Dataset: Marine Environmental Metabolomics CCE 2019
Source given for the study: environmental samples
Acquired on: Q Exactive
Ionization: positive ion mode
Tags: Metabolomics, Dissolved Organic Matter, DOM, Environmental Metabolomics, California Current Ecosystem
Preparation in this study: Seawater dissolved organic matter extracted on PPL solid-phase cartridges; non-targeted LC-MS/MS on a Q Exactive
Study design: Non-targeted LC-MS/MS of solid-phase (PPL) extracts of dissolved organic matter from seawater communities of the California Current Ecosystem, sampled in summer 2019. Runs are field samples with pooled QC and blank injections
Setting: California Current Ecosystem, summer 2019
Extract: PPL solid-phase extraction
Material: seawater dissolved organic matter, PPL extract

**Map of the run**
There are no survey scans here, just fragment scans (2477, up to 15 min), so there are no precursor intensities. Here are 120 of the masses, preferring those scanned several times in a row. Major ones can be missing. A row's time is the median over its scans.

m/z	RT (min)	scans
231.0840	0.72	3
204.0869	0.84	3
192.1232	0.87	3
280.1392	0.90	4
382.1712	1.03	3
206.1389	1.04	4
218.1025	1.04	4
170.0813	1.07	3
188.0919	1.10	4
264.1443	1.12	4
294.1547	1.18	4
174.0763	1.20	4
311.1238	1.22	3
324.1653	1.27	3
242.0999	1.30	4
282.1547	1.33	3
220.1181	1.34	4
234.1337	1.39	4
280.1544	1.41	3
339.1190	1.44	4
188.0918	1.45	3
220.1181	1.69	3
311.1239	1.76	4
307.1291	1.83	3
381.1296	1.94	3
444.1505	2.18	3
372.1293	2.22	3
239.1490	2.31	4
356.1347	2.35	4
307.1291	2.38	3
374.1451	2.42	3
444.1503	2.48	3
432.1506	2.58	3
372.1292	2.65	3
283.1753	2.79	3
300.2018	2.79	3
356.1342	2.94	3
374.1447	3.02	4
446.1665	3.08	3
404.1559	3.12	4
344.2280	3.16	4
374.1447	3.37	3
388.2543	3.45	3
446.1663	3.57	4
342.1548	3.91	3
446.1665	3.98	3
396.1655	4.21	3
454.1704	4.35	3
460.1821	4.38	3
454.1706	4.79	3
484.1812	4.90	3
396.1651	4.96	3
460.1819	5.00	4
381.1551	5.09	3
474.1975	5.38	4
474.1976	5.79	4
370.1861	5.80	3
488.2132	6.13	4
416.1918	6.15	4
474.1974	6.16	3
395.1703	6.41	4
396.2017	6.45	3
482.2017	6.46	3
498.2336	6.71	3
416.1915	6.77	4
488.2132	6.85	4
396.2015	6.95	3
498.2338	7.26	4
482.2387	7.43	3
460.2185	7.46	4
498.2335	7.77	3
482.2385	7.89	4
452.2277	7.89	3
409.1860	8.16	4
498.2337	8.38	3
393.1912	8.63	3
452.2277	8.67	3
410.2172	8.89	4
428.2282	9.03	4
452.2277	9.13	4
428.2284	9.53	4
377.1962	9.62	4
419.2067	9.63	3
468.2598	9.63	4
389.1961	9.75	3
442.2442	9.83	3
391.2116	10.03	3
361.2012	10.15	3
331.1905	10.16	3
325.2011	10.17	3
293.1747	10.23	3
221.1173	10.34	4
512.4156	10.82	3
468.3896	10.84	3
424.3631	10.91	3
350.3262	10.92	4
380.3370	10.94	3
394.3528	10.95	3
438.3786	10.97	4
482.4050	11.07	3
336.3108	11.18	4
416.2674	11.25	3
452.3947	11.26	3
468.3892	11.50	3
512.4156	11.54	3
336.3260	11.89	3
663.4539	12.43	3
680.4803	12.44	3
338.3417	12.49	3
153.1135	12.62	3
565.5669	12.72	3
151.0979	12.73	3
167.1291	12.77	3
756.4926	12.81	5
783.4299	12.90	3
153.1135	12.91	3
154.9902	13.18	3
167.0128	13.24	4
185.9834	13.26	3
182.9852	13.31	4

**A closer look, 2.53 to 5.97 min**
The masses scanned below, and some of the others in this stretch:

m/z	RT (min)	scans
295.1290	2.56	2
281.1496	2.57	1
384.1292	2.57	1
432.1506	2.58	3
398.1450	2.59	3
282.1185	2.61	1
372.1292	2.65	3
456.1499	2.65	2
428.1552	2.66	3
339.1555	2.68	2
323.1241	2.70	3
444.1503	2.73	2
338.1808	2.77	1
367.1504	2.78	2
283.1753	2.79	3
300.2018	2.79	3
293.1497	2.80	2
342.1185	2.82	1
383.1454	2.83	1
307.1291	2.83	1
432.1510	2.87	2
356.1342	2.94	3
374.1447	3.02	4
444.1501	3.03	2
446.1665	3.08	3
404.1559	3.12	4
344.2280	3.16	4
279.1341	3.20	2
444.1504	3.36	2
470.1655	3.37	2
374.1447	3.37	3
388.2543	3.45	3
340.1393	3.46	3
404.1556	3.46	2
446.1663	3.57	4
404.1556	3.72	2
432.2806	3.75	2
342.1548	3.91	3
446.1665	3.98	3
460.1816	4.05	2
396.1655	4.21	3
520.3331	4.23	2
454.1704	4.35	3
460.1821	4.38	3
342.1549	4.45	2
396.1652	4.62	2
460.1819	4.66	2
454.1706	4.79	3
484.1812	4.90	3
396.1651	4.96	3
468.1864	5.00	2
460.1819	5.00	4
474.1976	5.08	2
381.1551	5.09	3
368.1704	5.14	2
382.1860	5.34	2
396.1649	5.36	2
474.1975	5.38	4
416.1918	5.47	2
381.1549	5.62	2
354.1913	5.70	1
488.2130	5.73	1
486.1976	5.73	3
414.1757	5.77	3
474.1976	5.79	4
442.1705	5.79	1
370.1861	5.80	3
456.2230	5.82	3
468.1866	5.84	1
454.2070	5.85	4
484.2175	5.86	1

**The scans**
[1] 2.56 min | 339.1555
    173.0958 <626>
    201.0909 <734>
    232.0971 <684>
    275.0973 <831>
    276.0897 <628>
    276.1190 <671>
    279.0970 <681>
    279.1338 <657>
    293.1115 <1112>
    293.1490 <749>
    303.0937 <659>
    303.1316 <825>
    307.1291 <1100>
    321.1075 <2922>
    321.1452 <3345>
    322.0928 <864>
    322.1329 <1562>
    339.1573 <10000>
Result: Ion formula C16H23N2O6+; adduct and structure open. This ion alone may not settle the call.

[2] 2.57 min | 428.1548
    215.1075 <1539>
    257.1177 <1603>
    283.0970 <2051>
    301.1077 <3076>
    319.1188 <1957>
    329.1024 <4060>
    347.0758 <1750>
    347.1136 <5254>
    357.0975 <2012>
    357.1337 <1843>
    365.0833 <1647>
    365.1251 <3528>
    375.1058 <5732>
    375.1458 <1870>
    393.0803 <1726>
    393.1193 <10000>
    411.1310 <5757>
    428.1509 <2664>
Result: Ion C19H26NO10+, likely [M+NH4]+ of C19H22O10; structure open.

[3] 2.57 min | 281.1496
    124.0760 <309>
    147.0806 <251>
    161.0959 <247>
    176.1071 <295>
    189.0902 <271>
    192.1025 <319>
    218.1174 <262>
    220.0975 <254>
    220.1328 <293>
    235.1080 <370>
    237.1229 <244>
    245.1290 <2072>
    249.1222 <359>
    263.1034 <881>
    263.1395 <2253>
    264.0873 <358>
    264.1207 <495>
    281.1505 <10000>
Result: Ion formula C14H21N2O4+; adduct and structure open. A better scan would help confirm this.

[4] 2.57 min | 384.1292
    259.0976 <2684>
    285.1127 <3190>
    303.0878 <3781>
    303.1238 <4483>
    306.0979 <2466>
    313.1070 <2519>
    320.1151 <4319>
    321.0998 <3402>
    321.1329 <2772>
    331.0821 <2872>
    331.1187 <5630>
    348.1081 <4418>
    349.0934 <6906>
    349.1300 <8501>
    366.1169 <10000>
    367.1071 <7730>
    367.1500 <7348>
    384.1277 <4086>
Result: Best ion formula, uncertain: C17H22NO9+.

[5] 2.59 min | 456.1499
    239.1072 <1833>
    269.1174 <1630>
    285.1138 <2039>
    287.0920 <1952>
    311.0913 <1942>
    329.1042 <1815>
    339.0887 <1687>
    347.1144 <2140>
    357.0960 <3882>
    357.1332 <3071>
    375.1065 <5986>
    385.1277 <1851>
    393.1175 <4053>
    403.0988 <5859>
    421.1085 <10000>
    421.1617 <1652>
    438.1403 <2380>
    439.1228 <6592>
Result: Best ion formula, uncertain: C20H26NO11+.

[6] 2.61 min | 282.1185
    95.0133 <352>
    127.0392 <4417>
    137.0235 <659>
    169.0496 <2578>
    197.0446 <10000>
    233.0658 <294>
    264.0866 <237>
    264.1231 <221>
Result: Ion C10H20NO8+, likely [M+NH4]+ of C10H16O8; structure open.

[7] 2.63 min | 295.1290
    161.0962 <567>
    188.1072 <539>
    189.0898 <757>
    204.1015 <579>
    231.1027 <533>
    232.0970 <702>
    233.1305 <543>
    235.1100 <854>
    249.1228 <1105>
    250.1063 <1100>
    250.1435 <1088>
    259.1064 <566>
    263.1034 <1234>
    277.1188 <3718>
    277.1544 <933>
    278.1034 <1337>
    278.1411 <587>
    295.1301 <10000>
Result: Ion C14H19N2O5+, likely [M+H]+ of C14H18N2O5; structure open. A better scan would help confirm this.

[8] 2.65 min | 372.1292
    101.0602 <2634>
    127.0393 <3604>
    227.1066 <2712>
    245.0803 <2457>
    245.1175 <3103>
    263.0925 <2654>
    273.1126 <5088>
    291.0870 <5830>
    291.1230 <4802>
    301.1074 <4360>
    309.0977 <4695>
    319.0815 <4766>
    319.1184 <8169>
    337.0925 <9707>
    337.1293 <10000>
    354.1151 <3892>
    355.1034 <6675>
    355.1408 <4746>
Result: Ion formula C16H22NO9+; adduct and structure open.

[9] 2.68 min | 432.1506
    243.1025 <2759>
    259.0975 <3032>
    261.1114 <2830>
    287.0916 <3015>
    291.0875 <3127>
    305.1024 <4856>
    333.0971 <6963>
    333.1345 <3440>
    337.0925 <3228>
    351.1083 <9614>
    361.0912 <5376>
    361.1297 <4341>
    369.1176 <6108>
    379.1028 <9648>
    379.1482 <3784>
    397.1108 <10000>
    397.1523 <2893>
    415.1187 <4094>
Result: Ion formula C18H26NO11+; adduct and structure open.

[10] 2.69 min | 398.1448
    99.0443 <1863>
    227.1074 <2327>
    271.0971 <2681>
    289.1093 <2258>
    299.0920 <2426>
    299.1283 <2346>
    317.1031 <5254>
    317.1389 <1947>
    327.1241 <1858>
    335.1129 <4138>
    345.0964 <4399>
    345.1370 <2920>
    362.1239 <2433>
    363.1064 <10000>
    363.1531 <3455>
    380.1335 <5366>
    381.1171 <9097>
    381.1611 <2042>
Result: Ion formula C18H24NO9+; adduct and structure open.

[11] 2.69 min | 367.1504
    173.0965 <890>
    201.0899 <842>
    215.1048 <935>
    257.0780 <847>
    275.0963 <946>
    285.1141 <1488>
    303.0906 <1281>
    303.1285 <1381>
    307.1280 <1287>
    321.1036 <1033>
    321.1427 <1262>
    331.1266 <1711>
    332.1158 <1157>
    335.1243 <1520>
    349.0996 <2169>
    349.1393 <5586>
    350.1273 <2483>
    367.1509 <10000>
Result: Ion formula C17H23N2O7+; adduct and structure open. A better scan would help confirm this.

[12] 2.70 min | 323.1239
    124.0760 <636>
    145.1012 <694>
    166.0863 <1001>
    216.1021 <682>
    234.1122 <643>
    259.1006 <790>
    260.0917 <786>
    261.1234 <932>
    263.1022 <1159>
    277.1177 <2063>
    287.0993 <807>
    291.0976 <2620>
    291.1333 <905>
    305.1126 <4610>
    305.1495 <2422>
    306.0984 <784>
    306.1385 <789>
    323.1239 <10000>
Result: Ion formula C15H19N2O6+; adduct and structure open. A better scan would help confirm this.

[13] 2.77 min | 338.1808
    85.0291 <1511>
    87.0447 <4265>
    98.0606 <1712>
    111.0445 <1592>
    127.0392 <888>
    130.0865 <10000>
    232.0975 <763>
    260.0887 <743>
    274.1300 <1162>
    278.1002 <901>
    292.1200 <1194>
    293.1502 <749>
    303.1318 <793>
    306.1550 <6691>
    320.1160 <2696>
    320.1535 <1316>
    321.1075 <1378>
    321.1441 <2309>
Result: Best ion formula, uncertain: C14H28NO8+. The call may need more than this one scan.

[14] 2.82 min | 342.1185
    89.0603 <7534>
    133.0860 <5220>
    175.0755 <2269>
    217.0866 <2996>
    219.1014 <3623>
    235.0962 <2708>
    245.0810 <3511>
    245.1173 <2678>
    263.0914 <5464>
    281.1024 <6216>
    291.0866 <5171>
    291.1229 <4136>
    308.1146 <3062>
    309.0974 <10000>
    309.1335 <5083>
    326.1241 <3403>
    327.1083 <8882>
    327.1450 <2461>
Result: Ion C15H20NO8+, likely [M+H]+ of C15H19NO8; structure open. A better scan would help confirm this.

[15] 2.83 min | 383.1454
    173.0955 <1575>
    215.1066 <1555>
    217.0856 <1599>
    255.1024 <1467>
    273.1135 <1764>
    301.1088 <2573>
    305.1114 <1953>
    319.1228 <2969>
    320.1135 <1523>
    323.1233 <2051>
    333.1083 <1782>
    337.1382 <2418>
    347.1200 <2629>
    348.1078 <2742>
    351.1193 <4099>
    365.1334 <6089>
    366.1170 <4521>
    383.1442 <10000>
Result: Best ion formula, uncertain: C17H23N2O8+. A better scan would help confirm this.

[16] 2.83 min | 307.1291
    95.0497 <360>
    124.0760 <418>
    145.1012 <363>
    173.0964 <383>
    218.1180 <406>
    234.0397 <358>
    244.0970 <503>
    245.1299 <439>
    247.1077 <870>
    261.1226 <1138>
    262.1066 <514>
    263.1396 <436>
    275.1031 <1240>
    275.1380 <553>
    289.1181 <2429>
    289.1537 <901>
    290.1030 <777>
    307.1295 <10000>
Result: Best ion formula, uncertain: C15H19N2O5+.

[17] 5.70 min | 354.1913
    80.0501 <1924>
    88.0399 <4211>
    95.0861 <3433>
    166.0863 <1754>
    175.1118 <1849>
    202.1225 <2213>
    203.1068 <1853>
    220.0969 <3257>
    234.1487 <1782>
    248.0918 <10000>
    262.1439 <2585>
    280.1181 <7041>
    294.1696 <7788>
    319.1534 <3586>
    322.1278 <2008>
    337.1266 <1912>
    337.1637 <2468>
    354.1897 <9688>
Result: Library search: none. Formula: undetermined. Small ions: 95.0861 C7H11+, 88.0399 C3H6NO2+, 80.0501 C5H6N+.

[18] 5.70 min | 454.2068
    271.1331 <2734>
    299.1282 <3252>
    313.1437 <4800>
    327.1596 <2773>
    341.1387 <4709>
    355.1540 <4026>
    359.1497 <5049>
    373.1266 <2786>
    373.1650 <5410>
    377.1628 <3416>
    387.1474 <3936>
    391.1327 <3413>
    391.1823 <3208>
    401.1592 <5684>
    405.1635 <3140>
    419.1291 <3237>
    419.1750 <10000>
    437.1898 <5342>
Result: Ion formula C22H32NO9+; adduct and structure open. A better scan would help confirm this.

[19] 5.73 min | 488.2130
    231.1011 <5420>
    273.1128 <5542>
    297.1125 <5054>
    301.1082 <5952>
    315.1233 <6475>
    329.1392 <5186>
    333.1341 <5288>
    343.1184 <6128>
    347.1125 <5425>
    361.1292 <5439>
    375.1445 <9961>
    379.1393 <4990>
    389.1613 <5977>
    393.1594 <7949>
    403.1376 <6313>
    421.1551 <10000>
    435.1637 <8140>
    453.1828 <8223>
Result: Ion C22H34NO11+, likely [M+NH4]+ of C22H30O11; structure open.

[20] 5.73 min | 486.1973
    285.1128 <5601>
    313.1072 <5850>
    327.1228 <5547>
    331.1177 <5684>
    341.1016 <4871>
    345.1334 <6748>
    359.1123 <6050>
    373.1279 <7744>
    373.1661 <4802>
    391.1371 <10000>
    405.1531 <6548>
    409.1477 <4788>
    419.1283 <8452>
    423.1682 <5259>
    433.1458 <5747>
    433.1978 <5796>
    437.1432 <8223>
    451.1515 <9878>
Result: Ion C22H32NO11+, likely [M+NH4]+ of C22H28O11; structure open.

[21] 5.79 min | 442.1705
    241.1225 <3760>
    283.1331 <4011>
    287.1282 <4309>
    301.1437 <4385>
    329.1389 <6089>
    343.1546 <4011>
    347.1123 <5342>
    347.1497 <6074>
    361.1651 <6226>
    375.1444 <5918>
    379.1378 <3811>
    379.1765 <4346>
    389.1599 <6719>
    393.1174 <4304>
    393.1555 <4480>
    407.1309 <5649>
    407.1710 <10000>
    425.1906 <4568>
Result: Ion C20H28NO10+, likely [M+NH4]+ of C20H24O10; structure open.

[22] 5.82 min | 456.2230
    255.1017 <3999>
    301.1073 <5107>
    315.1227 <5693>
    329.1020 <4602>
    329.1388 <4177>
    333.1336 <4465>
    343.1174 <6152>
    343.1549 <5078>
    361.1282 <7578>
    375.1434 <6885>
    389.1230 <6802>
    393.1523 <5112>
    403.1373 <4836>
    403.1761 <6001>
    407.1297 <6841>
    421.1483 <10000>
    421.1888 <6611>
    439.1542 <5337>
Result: Ion C22H34NO9+, likely [M+NH4]+ of C22H30O9; structure open.

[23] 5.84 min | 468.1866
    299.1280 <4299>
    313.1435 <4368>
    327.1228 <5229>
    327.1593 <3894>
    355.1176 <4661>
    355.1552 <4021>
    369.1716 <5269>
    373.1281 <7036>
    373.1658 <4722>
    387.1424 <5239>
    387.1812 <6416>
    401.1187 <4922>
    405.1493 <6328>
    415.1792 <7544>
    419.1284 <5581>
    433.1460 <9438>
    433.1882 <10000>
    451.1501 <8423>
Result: Best ion formula, uncertain: C22H30NO10+.

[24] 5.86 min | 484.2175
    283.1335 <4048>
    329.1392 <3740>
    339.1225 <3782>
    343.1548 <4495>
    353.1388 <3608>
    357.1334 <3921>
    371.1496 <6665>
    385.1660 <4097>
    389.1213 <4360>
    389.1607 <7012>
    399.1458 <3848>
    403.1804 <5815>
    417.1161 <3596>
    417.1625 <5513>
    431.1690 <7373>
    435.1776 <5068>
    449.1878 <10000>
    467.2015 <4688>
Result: Ion formula C23H34NO10+; adduct and structure open.

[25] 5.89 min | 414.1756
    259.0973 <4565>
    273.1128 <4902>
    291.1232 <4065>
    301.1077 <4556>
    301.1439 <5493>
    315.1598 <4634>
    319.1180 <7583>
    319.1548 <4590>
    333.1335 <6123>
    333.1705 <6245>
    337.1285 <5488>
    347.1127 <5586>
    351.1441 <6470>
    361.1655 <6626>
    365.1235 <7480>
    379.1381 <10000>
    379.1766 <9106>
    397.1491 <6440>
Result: Ion C19H28NO9+, likely [M+NH4]+ of C19H24O9; structure open.

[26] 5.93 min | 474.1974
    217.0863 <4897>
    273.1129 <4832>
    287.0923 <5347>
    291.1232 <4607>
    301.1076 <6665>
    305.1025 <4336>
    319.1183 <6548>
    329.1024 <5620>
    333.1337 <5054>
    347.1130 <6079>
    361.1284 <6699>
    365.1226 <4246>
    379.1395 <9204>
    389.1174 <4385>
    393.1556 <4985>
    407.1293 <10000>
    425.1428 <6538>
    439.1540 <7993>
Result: Ion formula C21H32NO11+; adduct and structure open.

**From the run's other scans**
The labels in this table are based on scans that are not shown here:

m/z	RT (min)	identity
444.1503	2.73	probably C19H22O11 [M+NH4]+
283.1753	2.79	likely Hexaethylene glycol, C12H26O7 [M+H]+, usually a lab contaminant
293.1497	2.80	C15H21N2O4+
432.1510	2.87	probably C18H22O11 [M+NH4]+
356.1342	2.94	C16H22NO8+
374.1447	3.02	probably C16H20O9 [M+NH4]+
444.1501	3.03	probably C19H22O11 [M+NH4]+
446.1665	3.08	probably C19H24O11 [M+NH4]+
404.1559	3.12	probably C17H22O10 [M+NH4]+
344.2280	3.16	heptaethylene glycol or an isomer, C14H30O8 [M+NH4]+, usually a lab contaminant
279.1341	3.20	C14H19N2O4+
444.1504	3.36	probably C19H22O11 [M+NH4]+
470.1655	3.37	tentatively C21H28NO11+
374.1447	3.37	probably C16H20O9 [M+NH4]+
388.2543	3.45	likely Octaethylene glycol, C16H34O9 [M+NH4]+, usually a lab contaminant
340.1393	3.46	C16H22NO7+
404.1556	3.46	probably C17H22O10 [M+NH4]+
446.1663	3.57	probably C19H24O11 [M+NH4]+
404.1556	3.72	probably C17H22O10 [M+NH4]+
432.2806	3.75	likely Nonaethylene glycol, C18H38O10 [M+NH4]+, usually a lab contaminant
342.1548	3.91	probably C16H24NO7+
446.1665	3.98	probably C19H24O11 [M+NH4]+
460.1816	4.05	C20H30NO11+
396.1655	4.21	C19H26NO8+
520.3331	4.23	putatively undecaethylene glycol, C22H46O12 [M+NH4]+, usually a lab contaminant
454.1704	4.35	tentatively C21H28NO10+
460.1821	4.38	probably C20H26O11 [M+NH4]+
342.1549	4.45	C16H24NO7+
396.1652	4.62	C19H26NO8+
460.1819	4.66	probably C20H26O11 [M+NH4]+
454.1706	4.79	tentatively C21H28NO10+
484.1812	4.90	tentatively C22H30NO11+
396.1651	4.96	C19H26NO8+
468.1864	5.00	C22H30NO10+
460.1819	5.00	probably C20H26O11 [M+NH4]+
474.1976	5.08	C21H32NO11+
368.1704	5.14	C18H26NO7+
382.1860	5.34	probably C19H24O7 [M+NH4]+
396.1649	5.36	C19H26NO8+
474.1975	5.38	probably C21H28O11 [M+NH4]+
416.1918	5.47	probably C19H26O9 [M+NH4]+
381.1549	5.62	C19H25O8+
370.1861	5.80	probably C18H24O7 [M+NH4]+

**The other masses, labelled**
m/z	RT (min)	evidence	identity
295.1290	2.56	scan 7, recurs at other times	probably C14H18N2O5 [M+H]+ (perhaps background, or a peak's tail)
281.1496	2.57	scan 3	probably C14H21N2O4+
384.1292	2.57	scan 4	tentatively C17H22NO9+
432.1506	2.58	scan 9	C18H26NO11+
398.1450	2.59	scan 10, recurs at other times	C18H24NO9+ (perhaps background, or a peak's tail)
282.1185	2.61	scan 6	probably C10H16O8 [M+NH4]+
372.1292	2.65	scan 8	C16H22NO9+
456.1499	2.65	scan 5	tentatively C20H26NO11+
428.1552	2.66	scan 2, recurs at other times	probably C19H22O10 [M+NH4]+ (perhaps background, or a peak's tail)
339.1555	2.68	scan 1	probably C16H23N2O6+
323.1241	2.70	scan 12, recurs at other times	probably C15H19N2O6+ (perhaps background, or a peak's tail)
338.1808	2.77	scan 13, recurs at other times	tentatively C14H28NO8+ (perhaps background, or a peak's tail)
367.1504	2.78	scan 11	probably C17H23N2O7+
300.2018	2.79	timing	probably [M+NH4]+ of the molecule that gives 283.1753 (likely Hexaethylene glycol), usually a lab contaminant
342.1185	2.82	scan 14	probably C15H19NO8 [M+H]+
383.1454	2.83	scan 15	tentatively C17H23N2O8+
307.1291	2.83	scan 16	tentatively C15H19N2O5+
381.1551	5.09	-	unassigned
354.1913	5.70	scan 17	unassigned
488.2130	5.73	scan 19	probably C22H30O11 [M+NH4]+
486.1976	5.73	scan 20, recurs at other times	probably C22H28O11 [M+NH4]+ (perhaps background, or a peak's tail)
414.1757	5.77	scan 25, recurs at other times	probably C19H24O9 [M+NH4]+ (perhaps background, or a peak's tail)
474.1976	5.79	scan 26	C21H32NO11+
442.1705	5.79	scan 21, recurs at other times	probably C20H24O10 [M+NH4]+ (perhaps background, or a peak's tail)
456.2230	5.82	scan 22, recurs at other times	probably C22H30O9 [M+NH4]+ (perhaps background, or a peak's tail)
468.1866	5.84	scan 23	tentatively C22H30NO10+
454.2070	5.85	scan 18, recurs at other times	probably C22H32NO9+ (perhaps background, or a peak's tail)
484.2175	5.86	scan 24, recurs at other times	probably C23H34NO10+ (perhaps background, or a peak's tail)

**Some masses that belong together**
- At 2.79 min, 2 masses probably come from one molecule, likely Hexaethylene glycol (C12H26O7), usually a lab contaminant: 283.1753 [M+H]+ and 300.2018 [M+NH4]+.